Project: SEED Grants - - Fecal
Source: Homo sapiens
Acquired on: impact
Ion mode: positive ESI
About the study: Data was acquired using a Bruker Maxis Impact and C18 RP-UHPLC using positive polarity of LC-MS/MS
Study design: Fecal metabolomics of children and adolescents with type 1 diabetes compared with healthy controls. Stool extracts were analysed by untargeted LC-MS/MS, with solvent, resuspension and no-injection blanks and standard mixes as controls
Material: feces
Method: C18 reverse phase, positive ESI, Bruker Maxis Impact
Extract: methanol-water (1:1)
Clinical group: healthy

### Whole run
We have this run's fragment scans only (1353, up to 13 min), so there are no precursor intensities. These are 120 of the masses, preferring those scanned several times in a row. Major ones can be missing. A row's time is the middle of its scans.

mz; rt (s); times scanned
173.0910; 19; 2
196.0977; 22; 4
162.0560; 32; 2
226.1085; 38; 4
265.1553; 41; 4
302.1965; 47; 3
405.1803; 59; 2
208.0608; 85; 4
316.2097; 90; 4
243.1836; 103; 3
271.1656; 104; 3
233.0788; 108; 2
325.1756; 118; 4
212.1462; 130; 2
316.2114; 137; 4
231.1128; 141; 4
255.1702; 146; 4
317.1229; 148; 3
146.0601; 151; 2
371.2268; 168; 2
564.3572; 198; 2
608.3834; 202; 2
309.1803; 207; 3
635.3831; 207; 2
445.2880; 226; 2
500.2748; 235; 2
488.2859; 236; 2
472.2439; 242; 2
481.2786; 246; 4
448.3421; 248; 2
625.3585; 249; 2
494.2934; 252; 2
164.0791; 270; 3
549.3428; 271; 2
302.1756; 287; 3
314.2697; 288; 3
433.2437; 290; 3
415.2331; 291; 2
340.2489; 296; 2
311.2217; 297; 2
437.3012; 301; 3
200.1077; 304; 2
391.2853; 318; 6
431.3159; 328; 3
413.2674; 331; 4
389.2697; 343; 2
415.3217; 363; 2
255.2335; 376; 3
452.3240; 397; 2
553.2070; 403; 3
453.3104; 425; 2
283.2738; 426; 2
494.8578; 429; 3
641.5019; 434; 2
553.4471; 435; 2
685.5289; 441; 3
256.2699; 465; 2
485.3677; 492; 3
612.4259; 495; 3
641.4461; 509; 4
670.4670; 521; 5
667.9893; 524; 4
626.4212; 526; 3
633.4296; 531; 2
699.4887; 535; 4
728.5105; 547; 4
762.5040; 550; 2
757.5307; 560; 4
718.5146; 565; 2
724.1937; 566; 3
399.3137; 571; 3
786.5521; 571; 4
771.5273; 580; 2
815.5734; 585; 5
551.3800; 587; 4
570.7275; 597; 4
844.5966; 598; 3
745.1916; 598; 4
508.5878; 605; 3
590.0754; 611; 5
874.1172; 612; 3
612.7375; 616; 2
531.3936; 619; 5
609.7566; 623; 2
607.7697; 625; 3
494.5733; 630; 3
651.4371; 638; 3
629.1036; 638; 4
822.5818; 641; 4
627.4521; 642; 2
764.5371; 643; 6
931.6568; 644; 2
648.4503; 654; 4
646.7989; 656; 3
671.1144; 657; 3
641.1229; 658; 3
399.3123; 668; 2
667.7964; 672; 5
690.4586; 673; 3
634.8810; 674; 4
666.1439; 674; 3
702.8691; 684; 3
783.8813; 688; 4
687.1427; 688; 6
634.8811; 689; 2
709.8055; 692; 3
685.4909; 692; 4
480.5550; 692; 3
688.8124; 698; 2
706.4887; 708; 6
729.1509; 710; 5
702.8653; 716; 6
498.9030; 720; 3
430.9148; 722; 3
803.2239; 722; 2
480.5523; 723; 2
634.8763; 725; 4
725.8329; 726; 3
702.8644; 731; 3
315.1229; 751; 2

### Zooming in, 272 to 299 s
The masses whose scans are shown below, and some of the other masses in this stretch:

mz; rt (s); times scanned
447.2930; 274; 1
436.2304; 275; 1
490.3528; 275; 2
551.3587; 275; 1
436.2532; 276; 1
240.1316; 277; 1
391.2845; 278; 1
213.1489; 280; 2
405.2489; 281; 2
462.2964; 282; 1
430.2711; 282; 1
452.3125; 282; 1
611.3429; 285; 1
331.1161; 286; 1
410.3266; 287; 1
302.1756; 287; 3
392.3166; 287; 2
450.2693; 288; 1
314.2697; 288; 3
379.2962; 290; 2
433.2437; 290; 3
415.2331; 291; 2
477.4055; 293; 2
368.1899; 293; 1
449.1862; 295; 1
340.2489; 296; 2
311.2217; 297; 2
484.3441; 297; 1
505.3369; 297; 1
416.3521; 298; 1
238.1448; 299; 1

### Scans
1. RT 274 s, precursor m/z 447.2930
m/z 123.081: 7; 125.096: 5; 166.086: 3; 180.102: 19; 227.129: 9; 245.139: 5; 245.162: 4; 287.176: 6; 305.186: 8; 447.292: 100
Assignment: Formula candidates: C24H39N4O4+, score 0.14. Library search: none.

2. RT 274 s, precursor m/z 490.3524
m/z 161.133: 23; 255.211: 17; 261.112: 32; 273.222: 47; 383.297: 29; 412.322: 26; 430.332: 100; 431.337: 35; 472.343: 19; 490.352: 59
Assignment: Ion formula C29H48NO5+; adduct and structure open. Likely class: Steroids and steroid derivatives.
Assigned peaks: 490.352: precursor; 472.343: C29H46NO4+ loss of H2O; 430.332: C27H44NO3+ loss of C2H4O2; 412.322: C27H42NO2+ loss of C2H6O3; 383.297: C26H39O2+; 273.222: C19H29O+; 261.112: C15H17O4+; 255.211: C19H27+; 161.133: C12H17+

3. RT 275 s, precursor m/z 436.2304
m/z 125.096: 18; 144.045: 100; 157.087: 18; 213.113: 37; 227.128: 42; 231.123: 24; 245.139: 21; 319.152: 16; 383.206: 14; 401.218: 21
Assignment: No confident formula. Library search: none.

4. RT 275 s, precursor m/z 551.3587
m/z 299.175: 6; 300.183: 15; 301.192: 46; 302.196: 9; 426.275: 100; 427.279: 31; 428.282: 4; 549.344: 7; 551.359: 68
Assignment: Ion formula probably C32H47N4O4+.
Assigned peaks: 551.359: precursor; 426.275: C25H36N3O3+; 301.192: C18H25N2O2+

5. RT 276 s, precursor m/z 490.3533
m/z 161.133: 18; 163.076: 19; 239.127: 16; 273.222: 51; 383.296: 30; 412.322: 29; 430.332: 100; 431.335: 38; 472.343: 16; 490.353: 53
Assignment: Ion C29H48NO5+, likely [M+H]+ of C29H47NO5; structure open. Likely class: Steroids and steroid derivatives.
Assigned peaks: 490.353: precursor; 472.343: C29H46NO4+ loss of H2O; 430.332: C27H44NO3+ loss of C2H4O2; 412.322: C27H42NO2+ loss of C2H6O3; 383.296: C26H39O2+; 273.222: C19H29O+; 239.127: C13H19O4+; 163.076: C10H11O2+; 161.133: C12H17+
Structure candidates for C29H47NO5 [M+H]+, most likely first: CC(=O)OC1CC(CO)CNC12OC1CC3C4CCC5CC(O)CCC5(C)C4CCC3(C)C1C2C (in silico), p=15%; CC(=O)OC1CCC2(C)C(CCC3C2CCC2(C)C3CC3OC4(NCC(CO)CC4O)C(C)C32)C1 (in silico), p=3%; not listed, p=82%

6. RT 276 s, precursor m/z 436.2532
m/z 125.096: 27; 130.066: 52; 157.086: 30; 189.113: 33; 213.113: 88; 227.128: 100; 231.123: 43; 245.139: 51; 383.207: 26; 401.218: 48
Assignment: Ion formula C20H38NO9+; adduct and structure open. Likely class: Glycerolipids.
Assigned peaks: 401.218: C20H33O8+ loss of H2O + NH3; 383.207: C20H31O7+ loss of 2 H2O + NH3; 245.139: C12H21O5+; 231.123: C11H19O5+; 227.128: C12H19O4+; 213.113: C11H17O4+; 189.113: C9H17O4+; 157.086: C8H13O3+; 125.096: C8H13O+

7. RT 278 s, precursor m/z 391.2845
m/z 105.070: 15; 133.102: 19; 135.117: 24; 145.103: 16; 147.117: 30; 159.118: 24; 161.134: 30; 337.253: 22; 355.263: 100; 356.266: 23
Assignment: Ion C24H39O4+, likely [M+H]+ of C24H38O4; structure open. Likely class: Steroids and steroid derivatives.
Assigned peaks: 355.263: C24H35O2+ loss of 2 H2O; 337.253: C24H33O+ loss of 3 H2O; 161.134: C12H17+; 159.118: C12H15+; 147.117: C11H15+; 145.103: C11H13+; 135.117: C10H15+; 133.102: C10H13+; 105.070: C8H9+
Structure candidates, most likely first: CC(CCC(=O)O)C1CCC2C3CC(=O)C4CC(O)CCC4(C)C3CCC12C as [M+H]+, p=16%; 3beta,7beta-Dihydroxychol-5-en-24-oic Acid, CC(CCC(=O)O)C1CCC2C3C(O)C=C4CC(O)CCC4(C)C3CCC12C as [M+H]+, p=6%; Muricholic acid, CC(CCC(=O)O)C1CCC2C3C(O)C(O)C4CC(O)CCC4(C)C3CCC12C as [M+H-H2O]+, p=4%; 12alpha-hydroxy-3-oxo-5beta-cholan-24-oate, CC(CCC(=O)O)C1CCC2C3CCC4CC(=O)CCC4(C)C3CC(O)C12C as [M+H]+, p=4%; not listed, p=70%

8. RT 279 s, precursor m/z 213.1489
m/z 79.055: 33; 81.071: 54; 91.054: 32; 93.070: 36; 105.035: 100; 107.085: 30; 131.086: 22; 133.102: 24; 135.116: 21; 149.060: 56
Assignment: Ion formula C12H21O3+; adduct and structure open.
Assigned peaks: 135.116: C10H15+ loss of C2H6O3; 133.102: C10H13+; 131.086: C10H11+; 107.085: C8H11+; 105.035: C7H5O+; 93.070: C7H9+; 91.054: C7H7+; 81.071: C6H9+; 79.055: C6H7+

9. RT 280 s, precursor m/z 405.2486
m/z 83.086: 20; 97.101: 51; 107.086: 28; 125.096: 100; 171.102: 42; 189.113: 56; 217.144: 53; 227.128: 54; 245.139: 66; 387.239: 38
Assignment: Ion formula probably C20H37O8+.
Assigned peaks: 387.239: C20H35O7+ loss of H2O; 245.139: C12H21O5+; 227.128: C12H19O4+; 217.144: C11H21O4+; 189.113: C9H17O4+; 171.102: C9H15O3+; 125.096: C8H13O+; 107.086: C8H11+; 97.101: C7H13+; 83.086: C6H11+

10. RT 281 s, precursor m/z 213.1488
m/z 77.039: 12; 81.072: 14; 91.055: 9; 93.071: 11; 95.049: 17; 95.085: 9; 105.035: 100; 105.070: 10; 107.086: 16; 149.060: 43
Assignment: Ion formula C12H21O3+; adduct and structure open.
Assigned peaks: 107.086: C8H11+; 105.070: C8H9+; 105.035: C7H5O+; 95.085: C7H11+; 95.049: C6H7O+; 93.071: C7H9+; 91.055: C7H7+; 81.072: C6H9+; 77.039: C6H5+

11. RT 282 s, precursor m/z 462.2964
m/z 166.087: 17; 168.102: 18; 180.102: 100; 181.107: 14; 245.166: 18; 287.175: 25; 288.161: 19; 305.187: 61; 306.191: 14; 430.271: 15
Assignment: Precursor loses CH4O to 430.271. Formula candidates: C23H45NO6P+, score 0.35; C25H40N3O5+, score 0.11. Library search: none.

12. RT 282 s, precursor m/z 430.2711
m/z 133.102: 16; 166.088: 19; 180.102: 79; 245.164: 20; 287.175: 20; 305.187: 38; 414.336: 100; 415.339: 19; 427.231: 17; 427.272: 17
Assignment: Ion formula C24H41KNO3+; adduct and structure open. Likely class: Steroids and steroid derivatives. This ion alone may not settle the call.
Assigned peaks: 305.187: C17H30KO2+; 180.102: C10H14NO2+; 166.088: C9H12NO2+; 133.102: C10H13+

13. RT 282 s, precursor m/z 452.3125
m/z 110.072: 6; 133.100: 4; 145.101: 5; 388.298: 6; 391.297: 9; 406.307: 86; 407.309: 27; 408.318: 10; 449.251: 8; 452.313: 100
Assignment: Ion C24H42N3O5+, likely [M+H]+ of C24H41N3O5; structure open.
Assigned peaks: 452.313: precursor; 406.307: C23H40N3O3+ loss of CH2O2; 391.297: C23H39N2O3+ loss of CH3NO2; 388.298: C23H38N3O2+ loss of CH2O2 + H2O; 145.101: C11H13+; 133.100: C10H13+; 110.072: C5H8N3+
Structure candidates for C24H41N3O5 [M+H]+, most likely first: O=C(O)CCCCCCCCCCCCCCCCC(=O)NC(Cc1cnc[nH]1)C(=O)O (in silico), p=17%; not listed, p=83%

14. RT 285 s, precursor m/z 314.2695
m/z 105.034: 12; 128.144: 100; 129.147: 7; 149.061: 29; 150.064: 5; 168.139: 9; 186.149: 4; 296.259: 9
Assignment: Ion formula probably C18H36NO3+.
Assigned peaks: 296.259: C18H34NO2+ loss of H2O; 186.149: C10H20NO2+; 168.139: C10H18NO+; 128.144: C8H18N+; 105.034: C7H5O+

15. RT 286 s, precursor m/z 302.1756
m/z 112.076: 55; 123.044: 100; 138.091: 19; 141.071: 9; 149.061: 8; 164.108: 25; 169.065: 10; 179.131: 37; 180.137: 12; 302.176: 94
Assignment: Ion C18H24NO3+, likely [M+H]+ of C18H23NO3; structure open.
Assigned peaks: 302.176: precursor; 180.137: C11H18NO+; 169.065: C12H9O+; 164.108: C10H14NO+; 149.061: C9H9O2+; 141.071: C11H9+; 138.091: C8H12NO+; 123.044: C7H7O2+; 112.076: C6H10NO+
Structure candidates for C18H23NO3 [M+H]+, most likely first: O=C(C=CC=CCCc1ccc(O)c(O)c1)N1CCCCC1 (in silico), p=17%; not listed, p=83%

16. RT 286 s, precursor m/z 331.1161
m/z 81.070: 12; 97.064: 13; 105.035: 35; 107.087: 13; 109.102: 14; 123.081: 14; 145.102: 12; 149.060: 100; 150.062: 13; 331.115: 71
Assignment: Ion C18H19O6+, likely [M+H]+ of C18H18O6; structure open. This scan alone may not settle the call.
Assigned peaks: 331.115: precursor; 149.060: C9H9O2+; 145.102: C11H13+; 123.081: C8H11O+; 109.102: C8H13+; 107.087: C8H11+; 105.035: C7H5O+; 97.064: C6H9O+; 81.070: C6H9+
Structure candidates for C18H18O6 [M+H]+, most likely first: O=C(OCCOOCCOC(=O)c1ccccc1)c1ccccc1 (in silico), p=9%; O=C(OCCOCCOC(=O)c1ccccc1O)c1ccccc1 (in silico), p=3%; not listed, p=88%

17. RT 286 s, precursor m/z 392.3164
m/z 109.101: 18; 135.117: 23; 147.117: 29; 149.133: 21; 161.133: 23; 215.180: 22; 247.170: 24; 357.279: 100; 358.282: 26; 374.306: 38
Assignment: Ion formula C24H42NO3+; adduct and structure open. Likely class: Steroids and steroid derivatives.
Assigned peaks: 374.306: C24H40NO2+ loss of H2O; 357.279: C24H37O2+ loss of H2O + NH3; 247.170: C16H23O2+; 215.180: C16H23+; 161.133: C12H17+; 149.133: C11H17+; 147.117: C11H15+; 135.117: C10H15+; 109.101: C8H13+

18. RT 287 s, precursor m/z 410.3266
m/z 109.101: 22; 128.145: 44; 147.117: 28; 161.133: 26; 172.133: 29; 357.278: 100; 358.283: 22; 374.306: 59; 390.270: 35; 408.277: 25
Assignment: Ion C24H44NO4+, likely [M+H]+ of C24H43NO4; structure open. Likely class: Steroids and steroid derivatives.
Assigned peaks: 374.306: C24H40NO2+ loss of 2 H2O; 357.278: C24H37O2+ loss of 2 H2O + NH3; 172.133: C9H18NO2+; 161.133: C12H17+; 147.117: C11H15+; 128.145: C8H18N+; 109.101: C8H13+
Structure candidates, most likely first: CC(CCCO)C1CCC2C3C(O)CC4(N)CC(O)CCC4(C)C3CC(O)C12C as [M+H]+, p=7%; Hyodeoxycholic acid, CC(CCC(=O)O)C1CCC2C3CC(O)C4CC(O)CCC4(C)C3CCC12C as [M+NH4]+, p=3%; CC(CCC(=O)O)C1CCC2C3CCC4CC(O)CCC4(C)C3C(O)CC12C as [M+NH4]+, p=3%; not listed, p=87%

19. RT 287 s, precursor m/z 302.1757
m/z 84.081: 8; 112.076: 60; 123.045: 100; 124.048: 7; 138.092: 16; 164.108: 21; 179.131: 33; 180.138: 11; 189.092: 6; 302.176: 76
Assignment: Ion C18H24NO3+, likely [M+H]+ of C18H23NO3; structure open.
Assigned peaks: 302.176: precursor; 189.092: C12H13O2+; 180.138: C11H18NO+; 164.108: C10H14NO+; 138.092: C8H12NO+; 123.045: C7H7O2+; 112.076: C6H10NO+; 84.081: C5H10N+
Structure candidates for C18H23NO3 [M+H]+, most likely first: O=C(C=CC=CCCc1ccc(O)c(O)c1)N1CCCCC1 (in silico), p=19%; not listed, p=81%

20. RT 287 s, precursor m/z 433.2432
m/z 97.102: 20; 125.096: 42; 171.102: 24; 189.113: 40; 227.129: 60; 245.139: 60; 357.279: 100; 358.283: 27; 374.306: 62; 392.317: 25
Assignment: Ion formula C21H37O9+; adduct and structure open. Likely class: Glycerolipids. This scan alone may not settle the call.
Assigned peaks: 245.139: C12H21O5+; 227.129: C12H19O4+; 189.113: C9H17O4+; 171.102: C9H15O3+; 125.096: C8H13O+; 97.102: C7H13+

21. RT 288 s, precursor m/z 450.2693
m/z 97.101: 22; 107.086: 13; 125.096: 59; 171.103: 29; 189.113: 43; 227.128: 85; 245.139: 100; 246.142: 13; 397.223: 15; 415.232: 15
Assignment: Ion formula probably C21H40NO9+.
Assigned peaks: 415.232: C21H35O8+ loss of H2O + NH3; 397.223: C21H33O7+ loss of 2 H2O + NH3; 245.139: C12H21O5+; 227.128: C12H19O4+; 189.113: C9H17O4+; 171.103: C9H15O3+; 125.096: C8H13O+; 107.086: C8H11+; 97.101: C7H13+

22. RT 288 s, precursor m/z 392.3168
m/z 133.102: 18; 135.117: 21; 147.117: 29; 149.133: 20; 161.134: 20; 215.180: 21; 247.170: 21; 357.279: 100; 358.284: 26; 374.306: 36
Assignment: Appears at about the same time as scan 18, and together they fit one molecule, C24H43NO4, as [M+H]+ there and [M+H-H2O]+ here. That would make the ion C24H42NO3+.
Assigned peaks: 374.306: C24H40NO2+ loss of H2O; 357.279: C24H37O2+ loss of H2O + NH3; 247.170: C16H23O2+; 215.180: C16H23+; 161.134: C12H17+; 149.133: C11H17+; 147.117: C11H15+; 135.117: C10H15+; 133.102: C10H13+

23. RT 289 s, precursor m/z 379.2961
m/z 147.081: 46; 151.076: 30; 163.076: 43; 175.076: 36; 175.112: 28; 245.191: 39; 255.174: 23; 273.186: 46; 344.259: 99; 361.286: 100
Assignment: Ion C22H39N2O3+, likely [M+H]+ of C22H38N2O3; structure open.
Assigned peaks: 361.286: C22H37N2O2+ loss of H2O; 344.259: C22H34NO2+ loss of H2O + NH3; 245.191: C17H25O+; 175.112: C12H15O+; 175.076: C11H11O2+; 163.076: C10H11O2+; 151.076: C9H11O2+; 147.081: C10H11O+

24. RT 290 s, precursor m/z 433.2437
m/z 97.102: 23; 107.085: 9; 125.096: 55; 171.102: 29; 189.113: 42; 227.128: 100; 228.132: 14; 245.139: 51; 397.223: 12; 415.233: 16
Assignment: Ion formula probably C21H37O9+.
Assigned peaks: 415.233: C21H35O8+ loss of H2O; 397.223: C21H33O7+ loss of 2 H2O; 245.139: C12H21O5+; 227.128: C12H19O4+; 189.113: C9H17O4+; 171.102: C9H15O3+; 125.096: C8H13O+; 107.085: C8H11+; 97.102: C7H13+

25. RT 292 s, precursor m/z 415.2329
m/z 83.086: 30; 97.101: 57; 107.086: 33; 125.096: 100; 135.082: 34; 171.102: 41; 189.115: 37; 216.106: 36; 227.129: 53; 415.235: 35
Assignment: Ion formula C21H35O8+; adduct and structure open. This scan alone may not settle the call.
Assigned peaks: 415.235: precursor; 227.129: C12H19O4+; 189.115: C9H17O4+; 171.102: C9H15O3+; 135.082: C9H11O+; 125.096: C8H13O+; 107.086: C8H11+; 97.101: C7H13+; 83.086: C6H11+

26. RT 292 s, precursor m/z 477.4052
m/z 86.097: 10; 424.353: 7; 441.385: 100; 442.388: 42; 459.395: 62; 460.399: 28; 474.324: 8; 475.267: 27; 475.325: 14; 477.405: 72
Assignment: Ion C29H53N2O3+, likely [M+H]+ of C29H52N2O3; structure open. Likely class: Steroids and steroid derivatives.
Assigned peaks: 477.405: precursor; 459.395: C29H51N2O2+ loss of H2O; 441.385: C29H49N2O+ loss of 2 H2O; 86.097: C5H12N+
Structure candidates for C29H52N2O3 [M+H]+, most likely first: CC(CCC(=O)NCCCCCN)C1CCC2C3CCC4CC(O)CCC4(C)C3CC(O)C12C (in silico), p=11%; not listed, p=89%

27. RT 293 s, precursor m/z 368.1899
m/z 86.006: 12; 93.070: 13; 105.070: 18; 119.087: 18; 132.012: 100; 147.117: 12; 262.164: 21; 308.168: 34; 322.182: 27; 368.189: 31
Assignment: Ion C19H30NO4S+, likely [M+H]+ of C19H29NO4S; structure open.
Assigned peaks: 368.189: precursor; 322.182: C18H28NO2S+ loss of CH2O2; 308.168: C17H26NO2S+ loss of C2H4O2; 262.164: C16H24NS+; 147.117: C11H15+; 132.012: C4H6NO2S+; 119.087: C9H11+; 105.070: C8H9+; 93.070: C7H9+; 86.006: C3H4NS+

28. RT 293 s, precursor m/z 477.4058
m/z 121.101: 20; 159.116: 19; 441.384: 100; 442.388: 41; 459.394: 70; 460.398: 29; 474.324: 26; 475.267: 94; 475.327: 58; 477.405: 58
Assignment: Ion formula C29H53N2O3+; adduct and structure open. Likely class: Steroids and steroid derivatives.
Assigned peaks: 477.405: precursor; 459.394: C29H51N2O2+ loss of H2O; 441.384: C29H49N2O+ loss of 2 H2O; 159.116: C12H15+; 121.101: C9H13+
Structure candidates, most likely first: CC(CCNCCCCCC(=O)NO)C1CCC2C3C(O)CC4CCCCC4(C)C3CCC12C as [M+H]+, p=6%; COC(=O)CCC(C)C1CCC2C3C(O)CC4CC(NCCCCN)CCC4(C)C3CCC12C as [M+H]+, p=5%; CC(CCC(=O)NCC[N+](C)(C)C)C1CCC2C3CCC4CC(O)CCC4(C)C3CC(O)C12C as [M]+, p=5%; CC(CCC(=O)NCCCCCN)C1CCC2C3CC(O)C4CC(O)CCC4(C)C3CCC12C as [M+H]+ (in silico), p=4%; not listed, p=80%

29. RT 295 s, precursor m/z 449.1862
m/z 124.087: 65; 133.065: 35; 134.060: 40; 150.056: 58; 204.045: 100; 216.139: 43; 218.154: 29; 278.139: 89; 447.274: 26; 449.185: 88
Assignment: No confident formula. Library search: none.

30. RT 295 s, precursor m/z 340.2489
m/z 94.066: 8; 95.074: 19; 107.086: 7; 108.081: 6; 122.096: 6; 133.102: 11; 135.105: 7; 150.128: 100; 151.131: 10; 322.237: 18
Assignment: Ion C19H34NO4+, likely [M+H]+ of C19H33NO4; structure open.
Assigned peaks: 322.237: C19H32NO3+ loss of H2O; 150.128: C10H16N+; 133.102: C10H13+; 122.096: C8H12N+; 108.081: C7H10N+; 107.086: C8H11+; 94.066: C6H8N+

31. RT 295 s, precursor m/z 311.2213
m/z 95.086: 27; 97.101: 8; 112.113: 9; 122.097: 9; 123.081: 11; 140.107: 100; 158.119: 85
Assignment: Ion formula probably C18H31O4+. Much of the strong signal is not assigned to this ion.

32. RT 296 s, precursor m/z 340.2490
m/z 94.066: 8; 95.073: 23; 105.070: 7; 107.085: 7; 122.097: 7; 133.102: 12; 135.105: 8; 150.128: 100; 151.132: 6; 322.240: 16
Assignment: Ion C19H34NO4+, likely [M+H]+ of C19H33NO4; structure open.
Assigned peaks: 322.240: C19H32NO3+ loss of H2O; 150.128: C10H16N+; 133.102: C10H13+; 122.097: C8H12N+; 107.085: C8H11+; 105.070: C8H9+; 94.066: C6H8N+

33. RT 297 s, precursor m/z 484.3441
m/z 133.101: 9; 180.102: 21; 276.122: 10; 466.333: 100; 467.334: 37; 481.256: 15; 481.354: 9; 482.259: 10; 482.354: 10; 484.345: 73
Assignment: Ion C30H46NO4+, likely [M+H]+ of C30H45NO4; structure open. This scan alone may not settle the call.
Assigned peaks: 484.345: precursor; 466.333: C30H44NO3+ loss of H2O; 276.122: C15H18NO4+; 180.102: C10H14NO2+; 133.101: C10H13+

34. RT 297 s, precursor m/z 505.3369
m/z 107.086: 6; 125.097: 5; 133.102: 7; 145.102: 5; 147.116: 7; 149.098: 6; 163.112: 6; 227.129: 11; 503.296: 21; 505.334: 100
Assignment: Low-mass fragments fit 107.086 C8H11+. No confident formula. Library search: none.

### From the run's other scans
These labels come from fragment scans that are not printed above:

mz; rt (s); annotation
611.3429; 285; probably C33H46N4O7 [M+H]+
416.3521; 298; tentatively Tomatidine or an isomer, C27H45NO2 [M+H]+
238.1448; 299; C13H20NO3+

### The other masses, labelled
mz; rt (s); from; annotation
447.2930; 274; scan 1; unassigned
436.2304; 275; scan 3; unassigned
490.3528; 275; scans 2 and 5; probably C29H47NO5 [M+H]+
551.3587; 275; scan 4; tentatively C32H47N4O4+
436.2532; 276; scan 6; C20H38NO9+
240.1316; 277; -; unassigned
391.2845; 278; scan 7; probably C24H38O4 [M+H]+
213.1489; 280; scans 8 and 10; C12H21O3+
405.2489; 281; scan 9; tentatively C20H37O8+
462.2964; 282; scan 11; unassigned
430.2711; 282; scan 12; probably C24H41KNO3+
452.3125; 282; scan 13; probably C24H41N3O5 [M+H]+
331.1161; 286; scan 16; probably C18H18O6 [M+H]+
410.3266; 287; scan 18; probably C24H43NO4 [M+H]+
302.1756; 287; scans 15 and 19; probably C18H23NO3 [M+H]+
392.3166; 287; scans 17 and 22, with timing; probably [M+H-H2O]+ of the molecule that gives 410.3266 (C24H43NO4)
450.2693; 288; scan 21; tentatively C21H40NO9+
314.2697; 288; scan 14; tentatively C18H36NO3+
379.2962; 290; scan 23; probably C22H38N2O3 [M+H]+
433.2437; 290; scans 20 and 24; probably C21H37O9+
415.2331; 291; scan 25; probably C21H35O8+
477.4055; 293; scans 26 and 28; probably C29H52N2O3 [M+H]+
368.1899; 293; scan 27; probably C19H29NO4S [M+H]+
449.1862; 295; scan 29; unassigned
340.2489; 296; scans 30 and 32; probably C19H33NO4 [M+H]+
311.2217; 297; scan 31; tentatively C18H31O4+ (the spectrum may be mixed)
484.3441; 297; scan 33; probably C30H45NO4 [M+H]+
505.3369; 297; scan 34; unassigned

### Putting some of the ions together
- At 287 s, 2 masses probably come from one molecule, C24H43NO4: 410.3266 [M+H]+ and 392.3166 [M+H-H2O]+.